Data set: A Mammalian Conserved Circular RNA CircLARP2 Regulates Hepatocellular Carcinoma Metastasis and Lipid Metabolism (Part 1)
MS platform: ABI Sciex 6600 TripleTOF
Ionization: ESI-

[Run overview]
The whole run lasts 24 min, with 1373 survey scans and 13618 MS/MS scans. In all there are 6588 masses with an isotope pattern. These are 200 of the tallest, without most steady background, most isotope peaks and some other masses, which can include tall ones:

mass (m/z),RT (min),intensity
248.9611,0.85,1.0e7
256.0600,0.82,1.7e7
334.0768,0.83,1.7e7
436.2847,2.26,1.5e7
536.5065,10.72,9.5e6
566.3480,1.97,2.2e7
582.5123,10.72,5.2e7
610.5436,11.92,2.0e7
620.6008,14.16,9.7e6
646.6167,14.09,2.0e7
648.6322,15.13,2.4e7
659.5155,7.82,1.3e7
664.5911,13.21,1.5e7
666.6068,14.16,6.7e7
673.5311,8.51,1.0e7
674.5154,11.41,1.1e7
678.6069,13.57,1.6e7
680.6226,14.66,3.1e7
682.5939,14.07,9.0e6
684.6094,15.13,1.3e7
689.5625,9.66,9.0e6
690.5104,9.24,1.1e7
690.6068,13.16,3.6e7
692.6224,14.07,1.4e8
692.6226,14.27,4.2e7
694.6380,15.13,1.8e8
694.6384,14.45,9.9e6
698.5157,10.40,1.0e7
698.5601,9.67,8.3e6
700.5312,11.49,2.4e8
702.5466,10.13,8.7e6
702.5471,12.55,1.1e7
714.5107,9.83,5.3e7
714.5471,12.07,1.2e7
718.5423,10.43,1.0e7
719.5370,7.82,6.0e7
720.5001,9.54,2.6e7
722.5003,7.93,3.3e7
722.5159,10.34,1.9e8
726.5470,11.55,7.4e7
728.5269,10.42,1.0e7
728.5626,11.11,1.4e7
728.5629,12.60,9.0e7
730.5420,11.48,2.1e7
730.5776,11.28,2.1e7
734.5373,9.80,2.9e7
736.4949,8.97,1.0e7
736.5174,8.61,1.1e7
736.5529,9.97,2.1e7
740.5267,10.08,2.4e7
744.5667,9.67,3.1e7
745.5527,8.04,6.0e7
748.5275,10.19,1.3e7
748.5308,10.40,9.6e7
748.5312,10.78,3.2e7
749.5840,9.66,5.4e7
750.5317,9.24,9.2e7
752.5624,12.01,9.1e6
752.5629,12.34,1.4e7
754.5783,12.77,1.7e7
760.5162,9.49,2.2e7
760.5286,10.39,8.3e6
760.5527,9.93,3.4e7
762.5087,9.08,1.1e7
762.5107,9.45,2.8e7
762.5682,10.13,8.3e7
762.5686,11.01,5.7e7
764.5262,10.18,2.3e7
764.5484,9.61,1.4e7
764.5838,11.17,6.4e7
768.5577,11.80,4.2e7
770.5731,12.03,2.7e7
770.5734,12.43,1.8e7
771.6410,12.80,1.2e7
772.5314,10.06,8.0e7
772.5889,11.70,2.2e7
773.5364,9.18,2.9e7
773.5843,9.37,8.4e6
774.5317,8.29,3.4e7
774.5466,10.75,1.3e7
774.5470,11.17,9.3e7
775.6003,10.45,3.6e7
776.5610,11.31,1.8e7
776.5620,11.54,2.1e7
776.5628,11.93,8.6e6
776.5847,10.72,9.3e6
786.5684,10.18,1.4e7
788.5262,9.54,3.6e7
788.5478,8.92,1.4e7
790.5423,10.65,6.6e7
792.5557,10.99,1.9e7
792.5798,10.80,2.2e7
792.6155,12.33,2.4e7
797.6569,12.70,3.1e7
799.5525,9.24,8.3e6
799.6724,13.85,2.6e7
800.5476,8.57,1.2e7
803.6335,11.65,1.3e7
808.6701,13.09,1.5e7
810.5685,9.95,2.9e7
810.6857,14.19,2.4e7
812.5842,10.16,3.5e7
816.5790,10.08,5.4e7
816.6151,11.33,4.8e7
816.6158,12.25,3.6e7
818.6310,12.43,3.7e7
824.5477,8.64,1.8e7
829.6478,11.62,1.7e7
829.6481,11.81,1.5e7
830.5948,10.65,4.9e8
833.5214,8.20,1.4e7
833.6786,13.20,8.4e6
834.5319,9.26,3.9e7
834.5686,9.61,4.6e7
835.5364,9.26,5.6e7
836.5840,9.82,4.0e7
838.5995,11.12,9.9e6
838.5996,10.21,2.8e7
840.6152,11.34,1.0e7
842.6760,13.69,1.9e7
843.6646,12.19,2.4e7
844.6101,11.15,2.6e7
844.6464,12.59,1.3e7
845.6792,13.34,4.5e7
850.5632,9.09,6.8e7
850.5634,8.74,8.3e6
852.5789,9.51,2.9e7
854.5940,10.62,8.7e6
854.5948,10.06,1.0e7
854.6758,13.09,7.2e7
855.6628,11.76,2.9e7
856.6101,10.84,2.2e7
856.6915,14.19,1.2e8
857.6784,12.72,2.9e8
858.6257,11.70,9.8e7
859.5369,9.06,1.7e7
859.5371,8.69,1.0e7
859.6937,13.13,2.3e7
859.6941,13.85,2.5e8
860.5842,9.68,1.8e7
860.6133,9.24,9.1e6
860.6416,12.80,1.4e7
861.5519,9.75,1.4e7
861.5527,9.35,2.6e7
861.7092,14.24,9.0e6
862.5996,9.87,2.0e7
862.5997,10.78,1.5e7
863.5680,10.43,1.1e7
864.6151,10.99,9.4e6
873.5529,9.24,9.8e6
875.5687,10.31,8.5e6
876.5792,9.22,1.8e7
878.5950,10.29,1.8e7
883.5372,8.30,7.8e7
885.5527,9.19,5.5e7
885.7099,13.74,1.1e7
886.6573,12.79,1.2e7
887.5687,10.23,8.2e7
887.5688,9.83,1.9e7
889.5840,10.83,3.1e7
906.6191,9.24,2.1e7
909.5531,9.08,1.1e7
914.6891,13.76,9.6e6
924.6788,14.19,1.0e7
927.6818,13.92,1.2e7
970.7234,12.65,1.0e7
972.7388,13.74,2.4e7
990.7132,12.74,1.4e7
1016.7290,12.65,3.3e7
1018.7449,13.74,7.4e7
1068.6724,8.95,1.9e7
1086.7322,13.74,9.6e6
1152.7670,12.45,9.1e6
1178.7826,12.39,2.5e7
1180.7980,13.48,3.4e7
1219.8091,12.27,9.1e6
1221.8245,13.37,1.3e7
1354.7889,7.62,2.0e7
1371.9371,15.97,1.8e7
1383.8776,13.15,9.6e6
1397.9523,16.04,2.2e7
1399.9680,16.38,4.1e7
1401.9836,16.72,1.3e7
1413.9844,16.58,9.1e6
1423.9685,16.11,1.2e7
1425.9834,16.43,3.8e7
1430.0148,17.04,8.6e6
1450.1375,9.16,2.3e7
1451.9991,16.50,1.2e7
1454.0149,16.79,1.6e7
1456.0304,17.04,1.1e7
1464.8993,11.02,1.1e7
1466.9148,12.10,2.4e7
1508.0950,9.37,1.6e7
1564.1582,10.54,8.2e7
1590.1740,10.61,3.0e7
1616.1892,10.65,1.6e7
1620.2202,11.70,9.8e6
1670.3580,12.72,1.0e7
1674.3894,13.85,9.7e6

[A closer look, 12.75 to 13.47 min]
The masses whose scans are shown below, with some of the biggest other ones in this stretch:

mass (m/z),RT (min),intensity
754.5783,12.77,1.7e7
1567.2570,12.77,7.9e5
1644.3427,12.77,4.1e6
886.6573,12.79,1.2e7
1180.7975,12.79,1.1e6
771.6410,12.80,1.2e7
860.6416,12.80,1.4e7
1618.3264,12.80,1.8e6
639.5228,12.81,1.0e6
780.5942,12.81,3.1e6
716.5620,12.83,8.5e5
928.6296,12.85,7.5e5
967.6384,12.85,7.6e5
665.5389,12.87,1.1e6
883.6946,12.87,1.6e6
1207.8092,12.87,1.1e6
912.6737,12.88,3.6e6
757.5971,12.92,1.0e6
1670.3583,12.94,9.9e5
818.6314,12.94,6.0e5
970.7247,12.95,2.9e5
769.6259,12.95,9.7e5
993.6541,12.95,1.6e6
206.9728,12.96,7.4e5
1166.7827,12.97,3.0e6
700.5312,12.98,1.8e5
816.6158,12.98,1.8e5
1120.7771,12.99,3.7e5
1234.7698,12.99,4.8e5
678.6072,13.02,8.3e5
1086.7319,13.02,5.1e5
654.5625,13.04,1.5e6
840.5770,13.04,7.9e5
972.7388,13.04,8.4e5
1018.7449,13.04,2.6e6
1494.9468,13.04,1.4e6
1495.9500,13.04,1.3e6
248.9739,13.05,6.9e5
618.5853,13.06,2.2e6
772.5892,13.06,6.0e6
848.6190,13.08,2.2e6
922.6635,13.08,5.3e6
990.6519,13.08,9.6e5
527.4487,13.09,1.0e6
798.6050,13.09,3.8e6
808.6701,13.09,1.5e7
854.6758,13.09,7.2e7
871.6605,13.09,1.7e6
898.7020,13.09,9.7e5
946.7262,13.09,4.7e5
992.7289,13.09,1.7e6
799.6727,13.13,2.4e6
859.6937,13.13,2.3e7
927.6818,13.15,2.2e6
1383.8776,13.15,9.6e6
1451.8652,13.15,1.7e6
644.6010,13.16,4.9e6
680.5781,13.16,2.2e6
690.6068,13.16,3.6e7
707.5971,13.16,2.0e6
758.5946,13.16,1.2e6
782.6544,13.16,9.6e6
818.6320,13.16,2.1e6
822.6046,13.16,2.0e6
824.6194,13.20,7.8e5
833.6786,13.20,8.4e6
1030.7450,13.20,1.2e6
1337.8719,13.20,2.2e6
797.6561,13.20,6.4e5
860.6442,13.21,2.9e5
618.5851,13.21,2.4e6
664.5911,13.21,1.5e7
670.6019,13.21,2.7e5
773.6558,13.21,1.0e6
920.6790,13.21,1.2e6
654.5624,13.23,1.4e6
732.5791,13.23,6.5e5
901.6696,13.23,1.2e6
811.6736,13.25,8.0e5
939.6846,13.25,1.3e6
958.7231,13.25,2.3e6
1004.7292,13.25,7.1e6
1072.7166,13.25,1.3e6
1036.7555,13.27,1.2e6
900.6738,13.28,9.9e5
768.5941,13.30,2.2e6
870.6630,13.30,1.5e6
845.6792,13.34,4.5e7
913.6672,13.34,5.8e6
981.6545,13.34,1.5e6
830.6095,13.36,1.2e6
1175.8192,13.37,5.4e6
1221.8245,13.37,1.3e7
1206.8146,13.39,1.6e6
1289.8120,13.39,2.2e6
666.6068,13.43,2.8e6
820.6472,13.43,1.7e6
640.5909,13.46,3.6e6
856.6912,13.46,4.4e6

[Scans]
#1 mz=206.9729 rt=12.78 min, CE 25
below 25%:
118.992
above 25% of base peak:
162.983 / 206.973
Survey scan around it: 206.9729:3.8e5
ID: Reads as inorganic or metal-containing ion. A better scan would help confirm this.

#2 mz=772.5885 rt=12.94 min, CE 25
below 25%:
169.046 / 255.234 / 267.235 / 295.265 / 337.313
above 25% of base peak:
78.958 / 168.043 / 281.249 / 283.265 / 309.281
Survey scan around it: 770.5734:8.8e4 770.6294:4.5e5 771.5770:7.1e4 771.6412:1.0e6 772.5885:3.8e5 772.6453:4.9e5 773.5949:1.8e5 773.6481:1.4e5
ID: C43H83NO8P-; most likely C43H84NO8P as [M-H]-. No structure assigned. The spectrum may be mixed.
Fragment ions:
  337.313 C22H41O2-
  309.281 C20H37O2-
  295.265 C19H35O2-
  283.265 C18H35O2-
  281.249 C18H33O2-
  267.235 C17H31O2-
  255.234 C16H31O2-
  168.043 C4H11NO4P-
Possible structures for C43H84NO8P [M-H]- (probability):
  CCCCCCC=CCCCCCCCCCCCC(=O)OC(COC(=O)CCCCCCCCCCCCCCC)COP(=O)(O)OCCN(C)C, p=0.07
  PE-NMe2(18:1(11Z)/18:0), CCCCCCC=CCCCCCCCCCC(=O)OCC(COP(=O)(O)OCCN(C)C)OC(=O)CCCCCCCCCCCCCCCCC, p=0.07
  PE-NMe2(14:0/22:1(13Z)), CCCCCCCCC=CCCCCCCCCCCCC(=O)OC(COC(=O)CCCCCCCCCCCCC)COP(=O)(O)OCCN(C)C, p=0.05
  PE-NMe2(20:1(11Z)/16:0), CCCCCCCCC=CCCCCCCCCCC(=O)OCC(COP(=O)(O)OCCN(C)C)OC(=O)CCCCCCCCCCCCCCC, p=0.04
  something else, p=0.77

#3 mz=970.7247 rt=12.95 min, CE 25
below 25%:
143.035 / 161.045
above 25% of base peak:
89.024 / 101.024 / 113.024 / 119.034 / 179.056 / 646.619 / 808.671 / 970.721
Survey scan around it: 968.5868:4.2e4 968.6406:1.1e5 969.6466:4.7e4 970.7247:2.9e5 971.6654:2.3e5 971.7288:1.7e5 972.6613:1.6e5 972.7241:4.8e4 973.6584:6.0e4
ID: The ion is C54H100NO13-.

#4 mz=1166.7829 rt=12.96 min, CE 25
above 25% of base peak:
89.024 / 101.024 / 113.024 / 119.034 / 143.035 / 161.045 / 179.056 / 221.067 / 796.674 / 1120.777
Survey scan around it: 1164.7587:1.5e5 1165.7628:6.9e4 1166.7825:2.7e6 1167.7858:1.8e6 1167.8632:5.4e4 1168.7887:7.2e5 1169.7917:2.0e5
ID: The ion is C60H112NO20-.
Fragment ions:
  1120.777 C59H110NO18- loss of CH2O2
  221.067 C8H13O7-
  179.056 C6H11O6-
  161.045 C6H9O5-
  143.035 C6H7O4-
  119.034 C4H7O4-
  113.024 C5H5O3-

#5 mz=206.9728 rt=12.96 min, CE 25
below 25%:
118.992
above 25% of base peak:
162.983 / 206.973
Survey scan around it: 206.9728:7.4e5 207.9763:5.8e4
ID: Reads as inorganic or metal-containing ion. A better scan would help confirm this.

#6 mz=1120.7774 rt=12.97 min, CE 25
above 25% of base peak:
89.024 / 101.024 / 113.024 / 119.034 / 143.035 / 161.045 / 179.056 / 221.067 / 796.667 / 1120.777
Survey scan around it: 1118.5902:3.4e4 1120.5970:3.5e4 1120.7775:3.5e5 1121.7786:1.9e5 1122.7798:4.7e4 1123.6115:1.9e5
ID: Elutes with scan 4, and together they fit one molecule, C59H111NO18, as [M+HCOO]- there and [M-H]- here. Tentatively CCCCCCCCCCCCCCC=CC(O)C(COC1OC(COC2OC(CO)C(OC3OC(CO)C(O)C(O)C3O)C(O)C2O)C(O)C(O)C1O)NC(=O)CCCCCCCCCCCCCCCCCCCCC or a related isomer (C59H111NO18, [M-H]-).
Fragment ions:
  1120.777 C59H110NO18- precursor
  796.667 C47H90NO8-
  221.067 C8H13O7-
  179.056 C6H11O6-
  161.045 C6H9O5-
  143.035 C6H7O4-
  119.034 C4H7O4-
  113.024 C5H5O3-
Possible structures for C59H111NO18 [M-H]- (probability):
  CCCCCCCCCCCCCCC=CC(O)C(COC1OC(COC2OC(CO)C(OC3OC(CO)C(O)C(O)C3O)C(O)C2O)C(O)C(O)C1O)NC(=O)CCCCCCCCCCCCCCCCCCCCC, p=0.10
  CCCCCCCCCCCCCC=CC(O)C(COC1OC(CO)C(OC2OC(CO)C(OC3OC(CO)C(O)C(O)C3O)C(O)C2O)C(O)C1O)NC(=O)CCCCCCCCCCCCCCCCCCCCCC, p=0.08
  CCCCCCCCCCCCCCCCCCCCCC(=O)NC(COC1OC(COC2OC(COC3OC(CO)C(O)C(O)C3O)C(O)C(O)C2O)C(O)C(O)C1O)C(O)C=CCCCCCCCCCCCC(C)C, p=0.07
  CCCCCCCCCCCCCC=CC(O)C(COC1OC(COC2OC(COC3OC(CO)C(O)C(O)C3O)C(O)C(O)C2O)C(O)C(O)C1O)NC(=O)CCCCCCCCCCCCCCCCCCCCCC (in silico), p=0.04
  something else, p=0.71

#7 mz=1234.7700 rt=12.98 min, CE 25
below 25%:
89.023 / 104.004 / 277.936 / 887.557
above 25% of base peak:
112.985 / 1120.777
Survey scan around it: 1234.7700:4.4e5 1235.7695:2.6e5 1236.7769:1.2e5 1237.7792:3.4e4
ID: Appears at about the same time as scan 6, and the two masses fit one molecule, C59H111NO18, as [M-H]- there and [M+CF3COO]- here. That would make the ion C61H111F3NO20-.
Fragment ions:
  112.985 C2F3O2-

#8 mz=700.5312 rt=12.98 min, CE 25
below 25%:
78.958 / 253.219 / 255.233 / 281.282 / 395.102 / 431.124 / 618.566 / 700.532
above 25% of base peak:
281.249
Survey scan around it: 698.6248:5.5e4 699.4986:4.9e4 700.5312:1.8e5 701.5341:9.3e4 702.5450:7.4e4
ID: C39H75NO7P-; most likely C39H76NO7P as [M-H]-. No structure assigned. Class: Glycerophospholipids.
Fragment ions:
  700.532 C39H75NO7P- precursor
  281.249 C18H33O2-
  255.233 C16H31O2-
  253.219 C16H29O2-

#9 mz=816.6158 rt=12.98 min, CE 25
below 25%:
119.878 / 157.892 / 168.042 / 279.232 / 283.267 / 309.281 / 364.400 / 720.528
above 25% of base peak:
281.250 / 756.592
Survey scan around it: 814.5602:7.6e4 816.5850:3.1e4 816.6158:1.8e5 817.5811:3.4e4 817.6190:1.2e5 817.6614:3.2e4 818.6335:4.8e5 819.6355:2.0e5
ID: Best ion formula, uncertain: C45H87NO9P-.
Fragment ions:
  756.592 C43H83NO7P- loss of C2H4O2
  309.281 C20H37O2-
  281.250 C18H33O2-

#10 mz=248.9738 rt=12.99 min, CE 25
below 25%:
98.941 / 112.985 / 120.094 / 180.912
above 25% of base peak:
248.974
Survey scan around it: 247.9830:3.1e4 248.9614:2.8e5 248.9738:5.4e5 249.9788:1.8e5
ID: Reads as inorganic or metal-containing ion.

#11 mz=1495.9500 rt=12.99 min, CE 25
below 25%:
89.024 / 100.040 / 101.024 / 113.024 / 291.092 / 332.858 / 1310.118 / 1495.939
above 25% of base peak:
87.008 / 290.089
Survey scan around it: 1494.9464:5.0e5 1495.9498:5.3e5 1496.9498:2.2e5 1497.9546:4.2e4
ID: Tentatively GM2 d20:1/24:0, CCCCCCCCCCCCCCCC=CC(O)C(COC1OC(CO)C(OC2OC(CO)C(OC3OC(CO)C(O)C(O)C3NC(C)=O)C(OC3(C(=O)O)CC(O)C(NC(C)=O)C(C(O)C(O)CO)O3)C2O)C(O)C1O)NC(=O)CCCCCCCCCCCCCCCCCCCCCCC or a related isomer (C75H137N3O26, [M-H]-). The selected precursor is its M+1 isotope peak.

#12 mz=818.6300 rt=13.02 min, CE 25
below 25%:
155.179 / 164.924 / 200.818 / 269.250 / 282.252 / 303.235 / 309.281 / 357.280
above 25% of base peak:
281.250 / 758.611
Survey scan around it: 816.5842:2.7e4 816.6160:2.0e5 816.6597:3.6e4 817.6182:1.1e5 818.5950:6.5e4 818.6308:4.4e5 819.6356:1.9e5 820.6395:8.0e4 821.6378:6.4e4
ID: A weak lead: PC O-36:1, C44H88NO7P, [M+HCOO]-.
Fragment ions:
  758.611 C43H85NO7P- loss of C2H4O2
  357.280 C24H37O2-
  309.281 C20H37O2-
  303.235 C20H31O2-
  281.250 C18H33O2-
  269.250 C17H33O2-

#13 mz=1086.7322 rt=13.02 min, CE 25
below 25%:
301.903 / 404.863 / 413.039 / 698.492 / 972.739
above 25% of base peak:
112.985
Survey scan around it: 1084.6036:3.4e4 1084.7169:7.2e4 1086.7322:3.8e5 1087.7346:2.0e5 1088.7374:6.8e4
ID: The ion is C56H105NNaO17-. Another ion of the same compound would help confirm this.
Fragment ions:
  972.739 C54H102NO13-
  112.985 C2H2NaO4-

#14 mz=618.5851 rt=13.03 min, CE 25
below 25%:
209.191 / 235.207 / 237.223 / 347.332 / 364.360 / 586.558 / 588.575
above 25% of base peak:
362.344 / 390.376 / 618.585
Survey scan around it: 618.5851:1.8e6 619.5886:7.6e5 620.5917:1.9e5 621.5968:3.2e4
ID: The ion is C40H76NO3-.
Fragment ions:
  618.585 C40H76NO3- precursor
  588.575 C39H74NO2- loss of CH2O
  586.558 C39H72NO2- loss of CH4O
  390.376 C26H48NO-
  364.360 C24H46NO-
  362.344 C24H44NO-
  347.332 C24H43O-
  237.223 C16H29O-
  235.207 C16H27O-
  209.191 C14H25O-

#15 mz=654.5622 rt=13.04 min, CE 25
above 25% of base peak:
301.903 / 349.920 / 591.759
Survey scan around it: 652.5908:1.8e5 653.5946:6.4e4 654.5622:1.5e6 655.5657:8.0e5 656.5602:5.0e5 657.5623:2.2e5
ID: The ion is C40H77ClNO3-. Another ion of the same compound would help confirm this. Much of the strong signal is not assigned to this ion.

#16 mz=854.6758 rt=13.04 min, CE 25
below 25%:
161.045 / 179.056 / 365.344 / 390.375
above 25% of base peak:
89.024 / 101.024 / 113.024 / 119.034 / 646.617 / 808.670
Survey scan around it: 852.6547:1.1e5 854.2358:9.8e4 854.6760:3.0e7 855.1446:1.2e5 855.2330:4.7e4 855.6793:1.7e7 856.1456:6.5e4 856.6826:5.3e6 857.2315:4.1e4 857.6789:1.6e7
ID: The ion is C49H92NO10-.
Fragment ions:
  808.670 C48H90NO8- loss of CH2O2
  646.617 C42H80NO3-
  390.375 C26H48NO-
  365.344 C24H45O2-
  179.056 C6H11O6-
  161.045 C6H9O5-
  119.034 C4H7O4-

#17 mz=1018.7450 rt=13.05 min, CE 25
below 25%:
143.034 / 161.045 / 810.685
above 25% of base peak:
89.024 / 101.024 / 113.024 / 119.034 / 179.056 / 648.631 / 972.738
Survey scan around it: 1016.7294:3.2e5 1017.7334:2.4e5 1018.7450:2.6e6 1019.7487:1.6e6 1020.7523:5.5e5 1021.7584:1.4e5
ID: The ion is C55H104NO15-.

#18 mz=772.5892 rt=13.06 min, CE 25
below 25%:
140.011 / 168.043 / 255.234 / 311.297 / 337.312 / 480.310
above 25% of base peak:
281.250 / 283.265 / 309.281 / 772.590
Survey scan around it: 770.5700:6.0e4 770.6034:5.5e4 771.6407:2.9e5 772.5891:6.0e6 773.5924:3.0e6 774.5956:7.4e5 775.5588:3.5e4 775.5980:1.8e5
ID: Lipid: PE 38:1 (C43H84NO8P, [M-H]-).
Fragment ions:
  772.590 C43H83NO8P- precursor
  480.310 C23H47NO7P-
  337.312 C22H41O2-
  311.297 C20H39O2-
  309.281 C20H37O2-
  283.265 C18H35O2-
  281.250 C18H33O2-

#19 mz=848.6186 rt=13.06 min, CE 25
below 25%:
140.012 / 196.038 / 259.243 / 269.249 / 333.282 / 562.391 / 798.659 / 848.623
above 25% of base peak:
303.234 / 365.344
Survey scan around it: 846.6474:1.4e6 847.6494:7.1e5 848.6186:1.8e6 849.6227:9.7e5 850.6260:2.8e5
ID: [M-H]- of PE 20:4_24:1, C49H88NO8P (rule-based lipid annotation).
Fragment ions:
  848.623 C49H87NO8P- precursor
  562.391 C29H57NO7P-
  365.344 C24H45O2-
  303.234 C20H31O2-
  259.243 C19H31-
  140.012 C2H7NO4P-

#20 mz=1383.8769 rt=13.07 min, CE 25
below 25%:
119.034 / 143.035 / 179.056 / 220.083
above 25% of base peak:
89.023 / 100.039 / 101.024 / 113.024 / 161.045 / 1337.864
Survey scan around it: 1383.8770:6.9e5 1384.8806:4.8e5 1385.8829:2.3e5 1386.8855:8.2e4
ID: The ion is C69H127N2O25-.

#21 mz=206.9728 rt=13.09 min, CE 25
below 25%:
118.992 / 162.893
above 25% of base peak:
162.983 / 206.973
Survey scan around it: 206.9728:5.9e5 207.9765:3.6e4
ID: Reads as inorganic or metal-containing ion.

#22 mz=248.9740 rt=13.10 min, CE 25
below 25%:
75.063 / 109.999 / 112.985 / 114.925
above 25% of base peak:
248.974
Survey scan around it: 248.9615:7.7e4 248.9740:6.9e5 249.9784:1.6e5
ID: Reads as inorganic or metal-containing ion.

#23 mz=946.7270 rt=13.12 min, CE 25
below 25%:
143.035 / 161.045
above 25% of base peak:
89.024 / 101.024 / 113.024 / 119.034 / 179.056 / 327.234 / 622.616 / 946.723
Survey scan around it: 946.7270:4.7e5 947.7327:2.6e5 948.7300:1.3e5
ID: Best ion formula, uncertain: C52H100NO13-. Another ion of the same compound would help confirm this.

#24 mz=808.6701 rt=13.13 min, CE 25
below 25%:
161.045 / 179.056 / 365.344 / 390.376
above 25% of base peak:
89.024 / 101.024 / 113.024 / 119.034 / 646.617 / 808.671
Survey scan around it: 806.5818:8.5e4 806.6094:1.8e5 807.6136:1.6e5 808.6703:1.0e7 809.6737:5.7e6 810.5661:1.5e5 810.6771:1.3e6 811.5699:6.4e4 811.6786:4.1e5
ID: Comes out with scan 16, and together they fit one molecule, C48H91NO8, as [M+HCOO]- there and [M-H]- here. [M-H]- of HexCer 42:2;O2, C48H91NO8.
Fragment ions:
  808.671 C48H90NO8- precursor
  646.617 C42H80NO3-
  390.376 C26H48NO-
  365.344 C24H45O2-
  179.056 C6H11O6-
  161.045 C6H9O5-
  119.034 C4H7O4-

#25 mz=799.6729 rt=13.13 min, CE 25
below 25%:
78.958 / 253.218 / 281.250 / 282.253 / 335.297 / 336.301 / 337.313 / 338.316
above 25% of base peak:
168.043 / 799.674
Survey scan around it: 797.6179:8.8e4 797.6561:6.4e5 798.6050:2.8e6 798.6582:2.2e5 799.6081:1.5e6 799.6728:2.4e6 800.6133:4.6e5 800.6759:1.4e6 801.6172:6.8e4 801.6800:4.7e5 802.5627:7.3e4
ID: C46H92N2O6P-; most likely C46H93N2O6P as [M-H]-. No structure assigned.
Fragment ions:
  799.674 C46H92N2O6P- precursor
  337.313 C22H41O2-
  281.250 C18H33O2-
  168.043 C4H11NO4P-

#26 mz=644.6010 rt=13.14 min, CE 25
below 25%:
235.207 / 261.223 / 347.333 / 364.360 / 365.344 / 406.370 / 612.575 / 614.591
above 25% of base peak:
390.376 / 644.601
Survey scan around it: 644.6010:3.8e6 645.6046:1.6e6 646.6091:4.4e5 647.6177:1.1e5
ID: The ion is C42H78NO3-.
Fragment ions:
  644.601 C42H78NO3- precursor
  614.591 C41H76NO2- loss of CH2O
  612.575 C41H74NO2- loss of CH4O
  406.370 C26H48NO2-
  390.376 C26H48NO-
  365.344 C24H45O2-
  364.360 C24H46NO-
  347.333 C24H43O-
  261.223 C18H29O-
  235.207 C16H27O-

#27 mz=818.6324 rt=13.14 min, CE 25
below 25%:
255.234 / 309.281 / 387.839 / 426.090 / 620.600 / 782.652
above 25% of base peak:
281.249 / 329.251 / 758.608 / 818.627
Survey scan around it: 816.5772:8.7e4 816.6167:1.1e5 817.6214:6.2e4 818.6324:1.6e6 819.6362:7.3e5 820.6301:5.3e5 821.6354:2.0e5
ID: Likely the lipid HexCer 40:1;O2 (C46H89NO8, [M+Cl]-). Another ion of the same compound would help confirm this.
Fragment ions:
  818.627 C46H89ClNO8- precursor
  782.652 C46H88NO8- loss of HCl
  758.608 C44H85ClNO6- loss of C2H4O2
  620.600 C40H78NO3-
  309.281 C20H37O2-
  281.249 C18H33O2-
  255.234 C16H31O2-

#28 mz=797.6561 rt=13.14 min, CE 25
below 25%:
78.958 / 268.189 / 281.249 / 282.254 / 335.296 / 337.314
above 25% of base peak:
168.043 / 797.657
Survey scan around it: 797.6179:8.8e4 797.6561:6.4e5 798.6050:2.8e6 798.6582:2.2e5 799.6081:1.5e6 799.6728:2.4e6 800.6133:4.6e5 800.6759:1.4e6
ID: Likely the lipid SM 41:2;O2 (C46H91N2O6P, [M-H]-).
Fragment ions:
  797.657 C46H90N2O6P- precursor
  281.249 C18H33O2-
  168.043 C4H11NO4P-

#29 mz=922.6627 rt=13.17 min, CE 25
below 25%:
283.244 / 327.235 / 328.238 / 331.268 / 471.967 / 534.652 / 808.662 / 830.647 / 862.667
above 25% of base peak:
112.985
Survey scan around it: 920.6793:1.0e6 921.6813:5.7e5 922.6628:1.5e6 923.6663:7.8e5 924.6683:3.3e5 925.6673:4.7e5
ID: Elutes with scan 24, and the two masses fit one molecule, C48H91NO8, as [M-H]- there and [M+CF3COO]- here. That would make the ion C50H91F3NO10-.

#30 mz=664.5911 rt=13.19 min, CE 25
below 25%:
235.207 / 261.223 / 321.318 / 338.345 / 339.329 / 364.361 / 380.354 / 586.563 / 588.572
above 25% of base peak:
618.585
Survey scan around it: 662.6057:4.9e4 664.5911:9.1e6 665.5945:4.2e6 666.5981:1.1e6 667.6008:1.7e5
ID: The ion is C41H78NO5-. Class: Fatty Acyls.
Fragment ions:
  618.585 C40H76NO3- loss of CH2O2
  380.354 C24H46NO2-
  338.345 C22H44NO-
  261.223 C18H29O-
  235.207 C16H27O-

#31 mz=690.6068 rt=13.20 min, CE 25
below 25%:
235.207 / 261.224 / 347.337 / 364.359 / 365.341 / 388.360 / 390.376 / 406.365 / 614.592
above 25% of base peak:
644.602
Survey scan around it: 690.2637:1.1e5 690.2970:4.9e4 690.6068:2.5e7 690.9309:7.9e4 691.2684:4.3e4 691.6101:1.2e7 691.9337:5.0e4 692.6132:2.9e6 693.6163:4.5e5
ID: Elutes with scan 26, and together they fit one molecule, C42H79NO3, as [M-H]- there and [M+HCOO]- here. So this ion is probably C43H80NO5-.
Fragment ions:
  644.602 C42H78NO3- loss of CH2O2
  614.592 C41H76NO2- loss of C2H4O3
  390.376 C26H48NO-
  364.359 C24H46NO-
  261.224 C18H29O-
  235.207 C16H27O-

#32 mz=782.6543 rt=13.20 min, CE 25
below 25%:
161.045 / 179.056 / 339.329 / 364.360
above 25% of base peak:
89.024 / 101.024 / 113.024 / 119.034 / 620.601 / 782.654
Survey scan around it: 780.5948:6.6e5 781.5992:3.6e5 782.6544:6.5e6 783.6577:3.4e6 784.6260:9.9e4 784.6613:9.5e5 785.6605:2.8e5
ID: Elutes with scan 27, and the two masses fit one molecule, C46H89NO8, as [M+Cl]- there and [M-H]- here. [M-H]- of HexCer 40:1;O2, C46H89NO8.

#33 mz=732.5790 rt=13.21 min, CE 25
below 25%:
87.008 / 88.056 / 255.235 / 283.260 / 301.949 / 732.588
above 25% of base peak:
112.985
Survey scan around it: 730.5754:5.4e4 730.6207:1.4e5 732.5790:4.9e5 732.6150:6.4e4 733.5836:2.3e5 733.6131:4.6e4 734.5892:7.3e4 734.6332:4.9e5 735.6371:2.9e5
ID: Elutes with scan 30, and the two masses fit one molecule, C40H77NO3, as [M+HCOO]- there and [M+HCOO+HCOONa]- here. Going by this scan only: The ion is C42H77F3NO5-. Another ion of the same compound would help confirm this.

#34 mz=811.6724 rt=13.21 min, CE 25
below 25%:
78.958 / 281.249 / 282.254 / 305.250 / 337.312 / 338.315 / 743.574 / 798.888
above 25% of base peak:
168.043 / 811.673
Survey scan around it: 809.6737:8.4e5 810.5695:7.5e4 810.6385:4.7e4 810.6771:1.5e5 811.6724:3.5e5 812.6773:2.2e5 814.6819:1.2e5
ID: C47H92N2O6P-; most likely C47H93N2O6P as [M-H]-. No structure assigned. Class: Sphingolipids.
Fragment ions:
  811.673 C47H92N2O6P- precursor
  281.249 C18H33O2-
  168.043 C4H11NO4P-

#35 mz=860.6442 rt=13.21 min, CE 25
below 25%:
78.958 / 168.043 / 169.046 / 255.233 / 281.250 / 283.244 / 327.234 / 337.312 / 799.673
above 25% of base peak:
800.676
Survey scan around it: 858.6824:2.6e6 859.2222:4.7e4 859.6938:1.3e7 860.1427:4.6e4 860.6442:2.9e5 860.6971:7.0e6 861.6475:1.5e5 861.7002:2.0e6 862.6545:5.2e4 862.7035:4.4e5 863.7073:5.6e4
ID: Best ion formula, uncertain: C47H91NO10P-. Much of the strong signal is not assigned to this ion. The spectrum may be mixed.

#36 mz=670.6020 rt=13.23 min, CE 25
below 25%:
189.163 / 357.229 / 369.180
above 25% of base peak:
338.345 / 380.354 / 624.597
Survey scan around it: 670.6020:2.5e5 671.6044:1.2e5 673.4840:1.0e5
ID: The ion is C40H80NO6-.
Fragment ions:
  624.597 C39H78NO4- loss of CH2O2
  380.354 C24H46NO2-
  357.229 C19H33O6-

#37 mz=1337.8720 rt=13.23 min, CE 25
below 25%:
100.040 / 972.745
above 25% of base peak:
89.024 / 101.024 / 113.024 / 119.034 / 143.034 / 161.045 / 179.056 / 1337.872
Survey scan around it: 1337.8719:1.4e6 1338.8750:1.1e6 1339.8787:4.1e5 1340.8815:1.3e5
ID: The ion is C68H125N2O23-.

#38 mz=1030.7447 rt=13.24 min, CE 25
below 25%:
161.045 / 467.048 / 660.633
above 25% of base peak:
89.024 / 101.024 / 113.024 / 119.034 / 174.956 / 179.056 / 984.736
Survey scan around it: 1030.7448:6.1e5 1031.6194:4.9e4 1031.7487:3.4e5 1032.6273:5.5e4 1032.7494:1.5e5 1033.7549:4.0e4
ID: The ion is C56H104NO15-.
Fragment ions:
  984.736 C55H102NO13- loss of CH2O2
  660.633 C43H82NO3-
  179.056 C6H11O6-
  113.024 C5H5O3-
  101.024 C4H5O3-

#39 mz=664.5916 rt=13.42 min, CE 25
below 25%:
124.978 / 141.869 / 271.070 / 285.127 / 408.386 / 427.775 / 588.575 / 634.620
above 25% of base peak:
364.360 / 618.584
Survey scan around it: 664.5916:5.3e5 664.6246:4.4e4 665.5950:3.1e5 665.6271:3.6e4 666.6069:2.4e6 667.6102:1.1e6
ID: Best ion formula, uncertain: C41H78NO5-.
Fragment ions:
  618.584 C40H76NO3- loss of CH2O2
  588.575 C39H74NO2- loss of C2H4O3
  408.386 C26H50NO2-
  364.360 C24H46NO-

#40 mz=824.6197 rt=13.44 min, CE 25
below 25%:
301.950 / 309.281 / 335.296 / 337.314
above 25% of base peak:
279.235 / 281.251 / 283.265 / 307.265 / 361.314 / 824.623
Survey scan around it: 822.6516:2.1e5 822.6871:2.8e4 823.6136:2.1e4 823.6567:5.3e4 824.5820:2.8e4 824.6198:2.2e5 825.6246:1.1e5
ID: The ion is C47H87NO8P-.

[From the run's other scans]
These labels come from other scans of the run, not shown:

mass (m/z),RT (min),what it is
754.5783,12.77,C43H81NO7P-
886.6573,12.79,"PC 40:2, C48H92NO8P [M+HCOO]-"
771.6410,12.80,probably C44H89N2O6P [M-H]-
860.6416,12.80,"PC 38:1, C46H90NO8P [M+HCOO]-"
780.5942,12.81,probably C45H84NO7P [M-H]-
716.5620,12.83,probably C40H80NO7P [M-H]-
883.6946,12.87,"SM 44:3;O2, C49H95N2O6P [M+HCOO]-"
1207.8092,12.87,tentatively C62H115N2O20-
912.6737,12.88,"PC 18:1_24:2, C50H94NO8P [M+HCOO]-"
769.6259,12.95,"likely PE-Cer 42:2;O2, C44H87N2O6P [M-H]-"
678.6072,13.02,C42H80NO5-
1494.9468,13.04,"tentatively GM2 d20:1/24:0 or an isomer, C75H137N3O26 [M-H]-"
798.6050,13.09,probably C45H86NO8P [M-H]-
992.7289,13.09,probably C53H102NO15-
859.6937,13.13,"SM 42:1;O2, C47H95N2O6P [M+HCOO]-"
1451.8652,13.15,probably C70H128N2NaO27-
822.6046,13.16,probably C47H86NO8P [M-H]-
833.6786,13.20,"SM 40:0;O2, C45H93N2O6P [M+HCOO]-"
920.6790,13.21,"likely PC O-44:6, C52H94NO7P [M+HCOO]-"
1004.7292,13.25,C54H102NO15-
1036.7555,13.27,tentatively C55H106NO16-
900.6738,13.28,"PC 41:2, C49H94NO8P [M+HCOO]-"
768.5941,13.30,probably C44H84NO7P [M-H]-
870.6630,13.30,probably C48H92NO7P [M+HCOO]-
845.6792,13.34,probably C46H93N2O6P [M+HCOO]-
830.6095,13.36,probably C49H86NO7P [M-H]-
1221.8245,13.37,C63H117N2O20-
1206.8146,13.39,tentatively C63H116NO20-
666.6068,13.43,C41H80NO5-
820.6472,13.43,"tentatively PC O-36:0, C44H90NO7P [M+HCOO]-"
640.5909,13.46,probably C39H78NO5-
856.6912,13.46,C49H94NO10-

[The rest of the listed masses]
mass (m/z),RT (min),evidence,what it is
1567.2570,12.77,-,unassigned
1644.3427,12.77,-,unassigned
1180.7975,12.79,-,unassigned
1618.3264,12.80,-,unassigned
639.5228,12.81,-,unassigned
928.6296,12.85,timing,probably [M+HCOO+HCOONa]- of the molecule that gives 860.6416 (PC 38:1)
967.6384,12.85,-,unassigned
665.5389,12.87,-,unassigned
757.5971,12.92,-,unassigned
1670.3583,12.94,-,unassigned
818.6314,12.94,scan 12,"tentatively PC O-36:1, C44H88NO7P [M+HCOO]-"
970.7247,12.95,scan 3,probably C54H100NO13-
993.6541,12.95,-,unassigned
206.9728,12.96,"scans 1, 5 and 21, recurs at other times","probably an inorganic or metal-containing ion (perhaps background, or a peak's tail)"
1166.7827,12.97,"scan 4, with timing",probably [M+HCOO]- of the molecule that gives 1120.7771 (C59H111NO18)
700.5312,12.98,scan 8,probably C39H76NO7P [M-H]-
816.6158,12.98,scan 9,tentatively C45H87NO9P-
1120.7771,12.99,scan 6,"tentatively CCCCCCCCCCCCCCC=CC(O)C(COC1OC(COC2OC(CO)C(OC3OC(CO)C(O)C(O)C3O)C(O)C2O)C(O)C(O)C1O)NC(=O)CCCCCCCCCCCCCCCCCCCCC or an isomer, C59H111NO18 [M-H]-"
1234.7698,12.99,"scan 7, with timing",probably [M+CF3COO]- of the molecule that gives 1120.7771 (C59H111NO18)
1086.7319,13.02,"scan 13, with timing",probably [M+HCOO+HCOONa]- of the molecule that gives 1018.7449 (C54H103NO13)
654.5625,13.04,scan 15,probably C40H77ClNO3- (the spectrum may be mixed)
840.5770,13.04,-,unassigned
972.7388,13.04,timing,probably [M-H]- of the molecule that gives 1018.7449 (C54H103NO13)
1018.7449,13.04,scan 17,"probably C55H104NO15-, which with 972.7388 and 1086.7319 fits [M+HCOO]- of C54H103NO13"
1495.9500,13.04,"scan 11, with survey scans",probably an isotope peak of 1494.9468
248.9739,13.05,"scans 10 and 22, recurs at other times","probably an inorganic or metal-containing ion (perhaps background, or a peak's tail)"
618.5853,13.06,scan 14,C40H76NO3-
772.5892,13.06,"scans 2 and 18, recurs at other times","PE 38:1, C43H84NO8P [M-H]- (perhaps background, or a peak's tail)"
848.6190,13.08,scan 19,"PE 20:4_24:1, C49H88NO8P [M-H]-"
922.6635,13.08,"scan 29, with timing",probably [M+CF3COO]- of the molecule that gives 808.6701 (HexCer 42:2;O2)
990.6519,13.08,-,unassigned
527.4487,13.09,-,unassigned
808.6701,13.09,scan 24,"HexCer 42:2;O2, C48H91NO8 [M-H]-"
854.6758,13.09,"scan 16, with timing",probably [M+HCOO]- of the molecule that gives 808.6701 (HexCer 42:2;O2)
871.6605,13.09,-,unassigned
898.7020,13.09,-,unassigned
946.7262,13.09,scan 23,tentatively C52H100NO13-
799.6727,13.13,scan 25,probably C46H93N2O6P [M-H]-
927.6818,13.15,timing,probably [M+HCOO+HCOONa]- of the molecule that gives 859.6937 (SM 42:1;O2)
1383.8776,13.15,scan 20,probably C69H127N2O25-
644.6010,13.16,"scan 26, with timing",probably [M-H]- of the molecule that gives 690.6068 (C42H79NO3)
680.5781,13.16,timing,probably [M+Cl]- of the molecule that gives 690.6068 (C42H79NO3)
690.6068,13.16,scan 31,"C43H80NO5-, which with 644.6010, 680.5781, 707.5971 and 758.5946 fits [M+HCOO]- of C42H79NO3"
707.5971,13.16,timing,probably [M+NO3]- of the molecule that gives 690.6068 (C42H79NO3)
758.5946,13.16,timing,probably [M+HCOO+HCOONa]- of the molecule that gives 690.6068 (C42H79NO3)
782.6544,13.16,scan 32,"likely HexCer 40:1;O2, C46H89NO8 [M-H]-"
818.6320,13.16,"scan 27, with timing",probably [M+Cl]- of the molecule that gives 782.6544 (likely HexCer 40:1;O2)
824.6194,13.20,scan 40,probably C47H87NO8P-
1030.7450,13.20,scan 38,C56H104NO15-
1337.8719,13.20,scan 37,probably C68H125N2O23-
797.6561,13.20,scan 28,"likely SM 41:2;O2, C46H91N2O6P [M-H]-"
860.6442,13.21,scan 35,tentatively C47H91NO10P- (the spectrum may be mixed)
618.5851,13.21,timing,probably [M-H]- of the molecule that gives 664.5911 (C40H77NO3)
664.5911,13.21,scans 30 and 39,"C41H78NO5-, which with 618.5851 and 654.5624 fits [M+HCOO]- of C40H77NO3"
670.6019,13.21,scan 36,C40H80NO6-
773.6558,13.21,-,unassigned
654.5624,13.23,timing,probably [M+Cl]- of the molecule that gives 664.5911 (C40H77NO3)
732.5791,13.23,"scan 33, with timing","probably C42H77F3NO5-, though it may just be [M+HCOO+HCOONa]- of the molecule that gives 664.5911 (C40H77NO3)"
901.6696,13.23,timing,probably [M+HCOO+HCOONa]- of the molecule that gives 833.6786 (SM 40:0;O2)
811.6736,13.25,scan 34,probably C47H93N2O6P [M-H]-
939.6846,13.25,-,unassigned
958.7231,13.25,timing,probably [M-H]- of the molecule that gives 1004.7292 (C53H101NO13)
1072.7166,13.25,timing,probably [M+HCOO+HCOONa]- of the molecule that gives 1004.7292 (C53H101NO13)
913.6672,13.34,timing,probably [M+HCOO+HCOONa]- of the molecule that gives 845.6792 (C46H93N2O6P)
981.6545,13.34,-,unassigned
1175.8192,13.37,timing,probably [M-H]- of the molecule that gives 1221.8245 (C62H116N2O18)
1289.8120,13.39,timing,probably [M+HCOO+HCOONa]- of the molecule that gives 1221.8245 (C62H116N2O18)

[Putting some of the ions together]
- At 12.80 min, 2 masses probably come from one molecule, PC 38:1 (C46H90NO8P): 860.6416 [M+HCOO]- and 928.6296 [M+HCOO+HCOONa]-.
- At 12.99 min, 3 masses probably come from one molecule, tentatively CCCCCCCCCCCCCCC=CC(O)C(COC1OC(COC2OC(CO)C(OC3OC(CO)C(O)C(O)C3O)C(O)C2O)C(O)C(O)C1O)NC(=O)CCCCCCCCCCCCCCCCCCCCC or an isomer (C59H111NO18): 1120.7771 [M-H]-, 1166.7827 [M+HCOO]- and 1234.7698 [M+CF3COO]-.
- At 13.04 min, 3 masses probably come from one molecule, C54H103NO13: 1018.7449 [M+HCOO]-, 972.7388 [M-H]- and 1086.7319 [M+HCOO+HCOONa]-.
- At 13.09 min, 3 masses probably come from one molecule, HexCer 42:2;O2 (C48H91NO8): 808.6701 [M-H]-, 854.6758 [M+HCOO]- and 922.6635 [M+CF3COO]-.
- At 13.13 min, 2 masses probably come from one molecule, SM 42:1;O2 (C47H95N2O6P): 859.6937 [M+HCOO]- and 927.6818 [M+HCOO+HCOONa]-.
- At 13.16 min, 2 masses probably come from one molecule, likely HexCer 40:1;O2 (C46H89NO8): 782.6544 [M-H]- and 818.6320 [M+Cl]-.
- At 13.16 min, 5 masses probably come from one molecule, C42H79NO3: 690.6068 [M+HCOO]-, 644.6010 [M-H]-, 680.5781 [M+Cl]-, 707.5971 [M+NO3]- and 758.5946 [M+HCOO+HCOONa]-.
- At 13.20 min, 2 masses probably come from one molecule, SM 40:0;O2 (C45H93N2O6P): 833.6786 [M+HCOO]- and 901.6696 [M+HCOO+HCOONa]-.
- At 13.21 min, 3 masses probably come from one molecule, C40H77NO3: 664.5911 [M+HCOO]-, 618.5851 [M-H]- and 654.5624 [M+Cl]-.
- At 13.25 min, 3 masses probably come from one molecule, C53H101NO13: 1004.7292 [M+HCOO]-, 958.7231 [M-H]- and 1072.7166 [M+HCOO+HCOONa]-.
- At 13.34 min, 2 masses probably come from one molecule, C46H93N2O6P: 845.6792 [M+HCOO]- and 913.6672 [M+HCOO+HCOONa]-.
- At 13.37 min, 3 masses probably come from one molecule, C62H116N2O18: 1221.8245 [M+HCOO]-, 1175.8192 [M-H]- and 1289.8120 [M+HCOO+HCOONa]-.